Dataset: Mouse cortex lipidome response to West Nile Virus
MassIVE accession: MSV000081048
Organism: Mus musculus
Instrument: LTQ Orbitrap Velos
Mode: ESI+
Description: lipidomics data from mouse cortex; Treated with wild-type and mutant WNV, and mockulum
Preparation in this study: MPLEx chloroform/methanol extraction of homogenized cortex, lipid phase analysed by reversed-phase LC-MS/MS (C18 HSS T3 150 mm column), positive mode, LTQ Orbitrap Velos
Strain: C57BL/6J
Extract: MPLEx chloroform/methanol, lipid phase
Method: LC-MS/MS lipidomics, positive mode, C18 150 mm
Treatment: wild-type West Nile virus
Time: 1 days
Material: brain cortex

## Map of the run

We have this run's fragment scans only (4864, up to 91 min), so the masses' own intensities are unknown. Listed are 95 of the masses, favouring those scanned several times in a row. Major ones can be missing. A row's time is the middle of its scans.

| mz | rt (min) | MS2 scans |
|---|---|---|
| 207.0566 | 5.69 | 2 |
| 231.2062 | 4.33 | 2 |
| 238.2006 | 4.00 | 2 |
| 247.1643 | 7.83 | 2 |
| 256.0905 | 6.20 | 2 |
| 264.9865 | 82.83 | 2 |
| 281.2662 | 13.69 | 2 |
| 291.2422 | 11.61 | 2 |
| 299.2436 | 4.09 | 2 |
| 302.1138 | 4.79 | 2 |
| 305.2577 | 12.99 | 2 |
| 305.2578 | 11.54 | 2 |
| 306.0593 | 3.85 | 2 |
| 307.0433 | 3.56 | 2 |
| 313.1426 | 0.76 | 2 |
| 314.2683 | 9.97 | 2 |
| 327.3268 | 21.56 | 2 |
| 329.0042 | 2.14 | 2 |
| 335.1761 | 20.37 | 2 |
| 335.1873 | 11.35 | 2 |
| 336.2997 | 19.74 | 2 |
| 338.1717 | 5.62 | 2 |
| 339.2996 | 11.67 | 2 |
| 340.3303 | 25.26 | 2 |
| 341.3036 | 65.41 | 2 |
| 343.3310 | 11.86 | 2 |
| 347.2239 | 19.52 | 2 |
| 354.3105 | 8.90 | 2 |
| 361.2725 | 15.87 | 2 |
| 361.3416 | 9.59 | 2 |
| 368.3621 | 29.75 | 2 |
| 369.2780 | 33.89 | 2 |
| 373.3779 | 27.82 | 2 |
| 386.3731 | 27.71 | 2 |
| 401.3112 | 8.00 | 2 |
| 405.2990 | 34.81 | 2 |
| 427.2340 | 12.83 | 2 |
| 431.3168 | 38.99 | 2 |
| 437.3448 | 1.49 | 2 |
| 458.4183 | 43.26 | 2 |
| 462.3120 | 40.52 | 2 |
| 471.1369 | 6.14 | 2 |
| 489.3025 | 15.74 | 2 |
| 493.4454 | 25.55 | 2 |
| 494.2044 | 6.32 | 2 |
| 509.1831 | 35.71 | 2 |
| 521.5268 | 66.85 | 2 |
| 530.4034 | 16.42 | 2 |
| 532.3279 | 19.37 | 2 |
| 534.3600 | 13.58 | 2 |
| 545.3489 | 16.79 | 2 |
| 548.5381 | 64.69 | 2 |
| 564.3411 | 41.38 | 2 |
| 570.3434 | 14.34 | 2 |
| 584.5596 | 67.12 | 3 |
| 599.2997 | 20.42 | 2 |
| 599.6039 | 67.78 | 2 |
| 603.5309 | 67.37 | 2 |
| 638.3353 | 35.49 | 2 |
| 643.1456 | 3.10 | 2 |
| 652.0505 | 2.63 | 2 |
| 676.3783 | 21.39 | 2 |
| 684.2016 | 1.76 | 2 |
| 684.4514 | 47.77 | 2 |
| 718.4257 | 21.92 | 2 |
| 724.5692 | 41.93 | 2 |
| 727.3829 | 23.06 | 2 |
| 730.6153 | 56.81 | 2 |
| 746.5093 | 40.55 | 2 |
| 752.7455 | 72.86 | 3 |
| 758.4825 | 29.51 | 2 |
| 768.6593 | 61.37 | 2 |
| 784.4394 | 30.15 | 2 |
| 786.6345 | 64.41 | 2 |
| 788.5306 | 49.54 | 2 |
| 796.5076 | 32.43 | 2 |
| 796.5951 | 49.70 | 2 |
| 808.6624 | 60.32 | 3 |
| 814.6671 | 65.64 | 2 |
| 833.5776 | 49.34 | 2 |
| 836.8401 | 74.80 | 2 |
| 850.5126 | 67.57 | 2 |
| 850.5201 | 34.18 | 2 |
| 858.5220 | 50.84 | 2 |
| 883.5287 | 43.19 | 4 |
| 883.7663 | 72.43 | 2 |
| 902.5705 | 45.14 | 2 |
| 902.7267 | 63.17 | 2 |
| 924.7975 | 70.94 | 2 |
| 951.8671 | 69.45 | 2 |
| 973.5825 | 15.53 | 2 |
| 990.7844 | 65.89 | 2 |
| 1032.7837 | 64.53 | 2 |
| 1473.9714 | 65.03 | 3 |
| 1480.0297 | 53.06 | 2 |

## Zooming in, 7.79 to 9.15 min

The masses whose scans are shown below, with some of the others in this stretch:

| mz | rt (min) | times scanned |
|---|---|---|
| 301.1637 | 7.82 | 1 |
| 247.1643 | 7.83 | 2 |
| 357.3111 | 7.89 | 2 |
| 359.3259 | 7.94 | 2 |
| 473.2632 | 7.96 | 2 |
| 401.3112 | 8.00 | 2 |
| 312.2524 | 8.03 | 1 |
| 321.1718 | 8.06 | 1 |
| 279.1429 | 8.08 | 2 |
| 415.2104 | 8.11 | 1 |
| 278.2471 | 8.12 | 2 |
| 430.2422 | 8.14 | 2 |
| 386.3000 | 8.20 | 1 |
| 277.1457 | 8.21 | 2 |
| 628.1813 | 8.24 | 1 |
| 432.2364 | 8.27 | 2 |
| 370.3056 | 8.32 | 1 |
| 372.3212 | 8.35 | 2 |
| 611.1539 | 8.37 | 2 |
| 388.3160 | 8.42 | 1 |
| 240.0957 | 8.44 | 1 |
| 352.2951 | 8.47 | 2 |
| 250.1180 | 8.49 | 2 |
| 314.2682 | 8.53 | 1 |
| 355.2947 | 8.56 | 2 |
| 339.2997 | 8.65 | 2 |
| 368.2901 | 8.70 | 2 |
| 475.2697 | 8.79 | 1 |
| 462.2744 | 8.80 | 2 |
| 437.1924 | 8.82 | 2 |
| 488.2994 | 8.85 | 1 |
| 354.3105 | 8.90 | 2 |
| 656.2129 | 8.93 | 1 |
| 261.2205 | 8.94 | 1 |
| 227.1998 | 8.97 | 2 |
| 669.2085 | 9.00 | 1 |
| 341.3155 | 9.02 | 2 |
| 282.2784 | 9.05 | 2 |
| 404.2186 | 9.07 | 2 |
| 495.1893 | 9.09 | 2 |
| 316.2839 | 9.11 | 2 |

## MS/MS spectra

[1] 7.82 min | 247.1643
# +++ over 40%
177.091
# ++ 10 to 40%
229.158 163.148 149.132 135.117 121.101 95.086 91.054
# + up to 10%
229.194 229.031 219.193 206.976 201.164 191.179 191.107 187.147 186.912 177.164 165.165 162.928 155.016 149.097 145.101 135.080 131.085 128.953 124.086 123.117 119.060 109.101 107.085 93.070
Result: By mass alone: 149.132 C11H17+, 109.101 C8H13+, 95.086 C7H11+.

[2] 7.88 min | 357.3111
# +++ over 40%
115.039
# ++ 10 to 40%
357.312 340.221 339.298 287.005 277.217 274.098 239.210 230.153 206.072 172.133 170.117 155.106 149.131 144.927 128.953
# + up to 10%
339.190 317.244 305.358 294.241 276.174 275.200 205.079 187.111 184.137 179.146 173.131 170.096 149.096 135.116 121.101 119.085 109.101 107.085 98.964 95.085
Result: By mass alone: 172.133 C9H18NO2+, 149.096 C10H13O+, 135.116 C10H15+, 121.101 C9H13+, 119.085 C9H11+, 115.039 C5H7O3+, 109.101 C8H13+, 107.085 C8H11+, 95.085 C7H11+. Formula candidates: C20H41N2O3+ 0.30.

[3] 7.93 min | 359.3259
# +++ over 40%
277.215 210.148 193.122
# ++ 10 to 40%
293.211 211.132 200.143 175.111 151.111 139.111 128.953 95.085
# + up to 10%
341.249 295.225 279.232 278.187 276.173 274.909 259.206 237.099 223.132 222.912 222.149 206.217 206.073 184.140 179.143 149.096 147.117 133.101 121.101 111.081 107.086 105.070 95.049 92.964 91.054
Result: By mass alone: 149.096 C10H13O+, 147.117 C11H15+, 139.111 C9H15O+, 133.101 C10H13+, 121.101 C9H13+, 107.086 C8H11+, 105.070 C8H9+, 95.085 C7H11+, 95.049 C6H7O+, 91.054 C7H7+.

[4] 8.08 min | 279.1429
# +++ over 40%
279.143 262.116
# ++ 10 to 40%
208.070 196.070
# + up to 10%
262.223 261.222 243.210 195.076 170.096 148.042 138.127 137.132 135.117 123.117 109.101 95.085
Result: Neutral losses: NH3 to 262.116. By mass alone: 138.127 C9H16N+, 123.117 C9H15+, 109.101 C8H13+, 95.085 C7H11+.

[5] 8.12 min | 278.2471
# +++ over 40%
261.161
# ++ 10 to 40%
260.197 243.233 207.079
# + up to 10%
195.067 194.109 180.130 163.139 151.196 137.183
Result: Composition C18H32NO+; not identified further. This scan alone may not settle the call. Some main peaks are unassigned, so the spectrum may be mixed.

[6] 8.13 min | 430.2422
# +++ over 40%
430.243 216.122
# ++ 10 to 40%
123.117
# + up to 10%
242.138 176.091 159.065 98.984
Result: [M+H]+ of C21H35NO8; best candidate, uncertain: COC(=O)CCC(=O)OCCN1C(C)(C)CC(OC(=O)CCC(=O)OC)CC1(C)C.
Structure candidates for C21H35NO8 [M+H]+, most likely first:
  COC(=O)CCC(=O)OCCN1C(C)(C)CC(OC(=O)CCC(=O)OC)CC1(C)C: 0.69
  CC1(C)CC(OC(=O)CCCC(=O)O)CC(C)(C)N1CCOC(=O)CCCC(=O)O (in silico): 0.03
  not listed: 0.28
Assigned peaks:
  123.117 = C9H15+
  176.091 = C7H14NO4+
  216.122 = C10H18NO4+
  430.243 = C21H36NO8+ precursor

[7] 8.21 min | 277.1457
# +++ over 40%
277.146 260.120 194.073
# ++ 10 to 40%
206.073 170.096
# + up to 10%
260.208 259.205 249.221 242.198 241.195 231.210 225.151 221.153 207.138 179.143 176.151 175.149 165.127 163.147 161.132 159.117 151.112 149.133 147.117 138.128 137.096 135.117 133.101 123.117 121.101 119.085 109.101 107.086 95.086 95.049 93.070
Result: Neutral losses: NH3 to 260.120. Formula candidates: C16H22ClN2+ 0.57. The first would be C16H21ClN2 as [M+H]+. If C16H22ClN2+: fragments: 260.120 C16H19ClN+, 206.073 C12H13ClN+, 194.073 C11H13ClN+, 170.096 C12H12N+, 161.132 C12H17+, 149.133 C11H17+, 147.117 C11H15+, 138.128 C9H16N+, 135.117 C10H15+, 133.101 C10H13+, 121.101 C9H13+, 119.085 C9H11+, 109.101 C8H13+, 107.086 C8H11+, 95.086 C7H11+, 93.070 C7H9+.

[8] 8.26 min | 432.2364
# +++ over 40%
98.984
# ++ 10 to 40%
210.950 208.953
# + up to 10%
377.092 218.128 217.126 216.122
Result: Tentative composition C24H34NO6+. This scan alone may not settle the call. Some main peaks are unassigned, so the spectrum may be mixed.

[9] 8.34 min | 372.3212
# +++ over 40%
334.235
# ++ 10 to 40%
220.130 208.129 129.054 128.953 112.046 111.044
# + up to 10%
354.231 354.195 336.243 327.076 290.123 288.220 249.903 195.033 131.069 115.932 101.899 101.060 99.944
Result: By mass alone: 111.044 C6H7O2+, 101.060 C5H9O2+.

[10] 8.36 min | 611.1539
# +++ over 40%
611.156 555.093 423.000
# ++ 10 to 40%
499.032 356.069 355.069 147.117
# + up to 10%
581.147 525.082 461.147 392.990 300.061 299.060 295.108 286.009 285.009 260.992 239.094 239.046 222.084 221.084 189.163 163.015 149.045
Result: Neutral losses: C4H8 to 555.093. By mass alone: 147.117 C11H15+.

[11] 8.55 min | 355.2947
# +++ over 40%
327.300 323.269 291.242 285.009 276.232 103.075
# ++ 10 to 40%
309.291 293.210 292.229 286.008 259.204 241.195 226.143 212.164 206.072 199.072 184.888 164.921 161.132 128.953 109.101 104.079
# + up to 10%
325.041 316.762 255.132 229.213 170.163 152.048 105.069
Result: Likely siloxane background ion.

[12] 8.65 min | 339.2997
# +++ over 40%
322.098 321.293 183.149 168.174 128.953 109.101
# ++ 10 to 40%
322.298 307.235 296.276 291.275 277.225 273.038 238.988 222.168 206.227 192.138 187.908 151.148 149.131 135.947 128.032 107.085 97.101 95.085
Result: Tentative composition C20H39N2O2+. This scan alone may not settle the call.

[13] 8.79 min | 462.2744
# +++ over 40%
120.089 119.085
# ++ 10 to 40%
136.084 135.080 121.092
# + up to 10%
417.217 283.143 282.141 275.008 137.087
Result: By mass alone: 135.080 C9H11O+, 119.085 C9H11+. Formula candidates: C28H36N3O3+ 0.14.

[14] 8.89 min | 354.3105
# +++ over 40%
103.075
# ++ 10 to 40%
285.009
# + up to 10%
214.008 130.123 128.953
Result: Likely siloxane background ion. This scan alone may not settle the call.

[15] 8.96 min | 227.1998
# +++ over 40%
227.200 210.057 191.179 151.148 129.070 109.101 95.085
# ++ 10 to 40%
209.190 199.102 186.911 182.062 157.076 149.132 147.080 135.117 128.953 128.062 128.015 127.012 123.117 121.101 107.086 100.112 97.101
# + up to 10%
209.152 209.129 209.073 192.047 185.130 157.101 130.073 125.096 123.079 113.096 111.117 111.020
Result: Ion C14H27O2+, likely [M+H]+ of C14H26O2; structure open.

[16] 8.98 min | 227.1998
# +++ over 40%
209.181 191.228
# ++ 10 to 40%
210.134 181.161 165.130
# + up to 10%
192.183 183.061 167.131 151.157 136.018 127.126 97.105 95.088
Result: Composition C14H27O2+; not identified further. This scan alone may not settle the call. Some main peaks are unassigned, so the spectrum may be mixed.

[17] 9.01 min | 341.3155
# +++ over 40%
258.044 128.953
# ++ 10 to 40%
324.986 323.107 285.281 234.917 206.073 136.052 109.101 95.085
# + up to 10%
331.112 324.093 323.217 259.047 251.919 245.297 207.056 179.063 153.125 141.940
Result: By mass alone: 109.101 C8H13+, 95.085 C7H11+.

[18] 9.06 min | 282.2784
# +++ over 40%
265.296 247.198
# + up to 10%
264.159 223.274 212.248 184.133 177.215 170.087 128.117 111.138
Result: Composition C18H36NO+; not identified further. This scan alone may not settle the call. Some main peaks are unassigned, so the spectrum may be mixed.

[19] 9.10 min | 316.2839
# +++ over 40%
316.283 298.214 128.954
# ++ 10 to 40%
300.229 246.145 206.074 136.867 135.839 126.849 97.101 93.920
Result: Tentative composition C18H38NO3+.

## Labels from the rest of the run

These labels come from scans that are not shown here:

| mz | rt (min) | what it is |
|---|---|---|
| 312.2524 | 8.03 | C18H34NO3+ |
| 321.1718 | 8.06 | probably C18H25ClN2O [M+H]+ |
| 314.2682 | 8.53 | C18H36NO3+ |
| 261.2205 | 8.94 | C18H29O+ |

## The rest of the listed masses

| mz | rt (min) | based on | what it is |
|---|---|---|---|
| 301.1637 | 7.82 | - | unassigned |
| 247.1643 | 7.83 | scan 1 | unassigned |
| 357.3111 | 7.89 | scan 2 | unassigned |
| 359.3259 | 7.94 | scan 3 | unassigned |
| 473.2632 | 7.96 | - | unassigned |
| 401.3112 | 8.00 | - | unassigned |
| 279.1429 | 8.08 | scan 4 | unassigned |
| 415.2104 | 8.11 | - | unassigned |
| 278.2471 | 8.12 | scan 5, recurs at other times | probably C18H32NO+ (the spectrum may be mixed) (perhaps background, or a peak's tail) |
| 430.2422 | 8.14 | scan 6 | tentatively COC(=O)CCC(=O)OCCN1C(C)(C)CC(OC(=O)CCC(=O)OC)CC1(C)C, C21H35NO8 [M+H]+, usually a lab contaminant |
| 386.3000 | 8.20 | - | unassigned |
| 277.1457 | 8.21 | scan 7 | unassigned |
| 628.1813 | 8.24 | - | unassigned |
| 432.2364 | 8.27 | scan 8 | tentatively C24H34NO6+ (the spectrum may be mixed) |
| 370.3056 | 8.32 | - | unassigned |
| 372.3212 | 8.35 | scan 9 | unassigned |
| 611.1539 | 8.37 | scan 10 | unassigned |
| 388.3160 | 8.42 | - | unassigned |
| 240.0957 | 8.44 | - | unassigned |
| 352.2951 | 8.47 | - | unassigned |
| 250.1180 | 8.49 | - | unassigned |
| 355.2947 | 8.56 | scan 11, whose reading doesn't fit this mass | unassigned |
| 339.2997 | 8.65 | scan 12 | tentatively C20H39N2O2+ |
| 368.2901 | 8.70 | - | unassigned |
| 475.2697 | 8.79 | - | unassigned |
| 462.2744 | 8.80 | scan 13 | unassigned |
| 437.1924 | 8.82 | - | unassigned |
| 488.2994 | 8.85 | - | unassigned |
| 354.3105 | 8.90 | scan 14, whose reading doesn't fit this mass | unassigned |
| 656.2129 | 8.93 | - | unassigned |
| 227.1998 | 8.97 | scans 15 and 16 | probably C14H26O2 [M+H]+ |
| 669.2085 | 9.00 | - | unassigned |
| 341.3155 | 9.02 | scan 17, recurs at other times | unassigned (perhaps background, or a peak's tail) |
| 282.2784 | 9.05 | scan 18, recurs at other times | probably C18H36NO+ (the spectrum may be mixed) (perhaps background, or a peak's tail) |
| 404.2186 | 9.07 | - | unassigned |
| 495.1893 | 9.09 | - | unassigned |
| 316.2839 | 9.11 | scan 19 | tentatively C18H38NO3+ |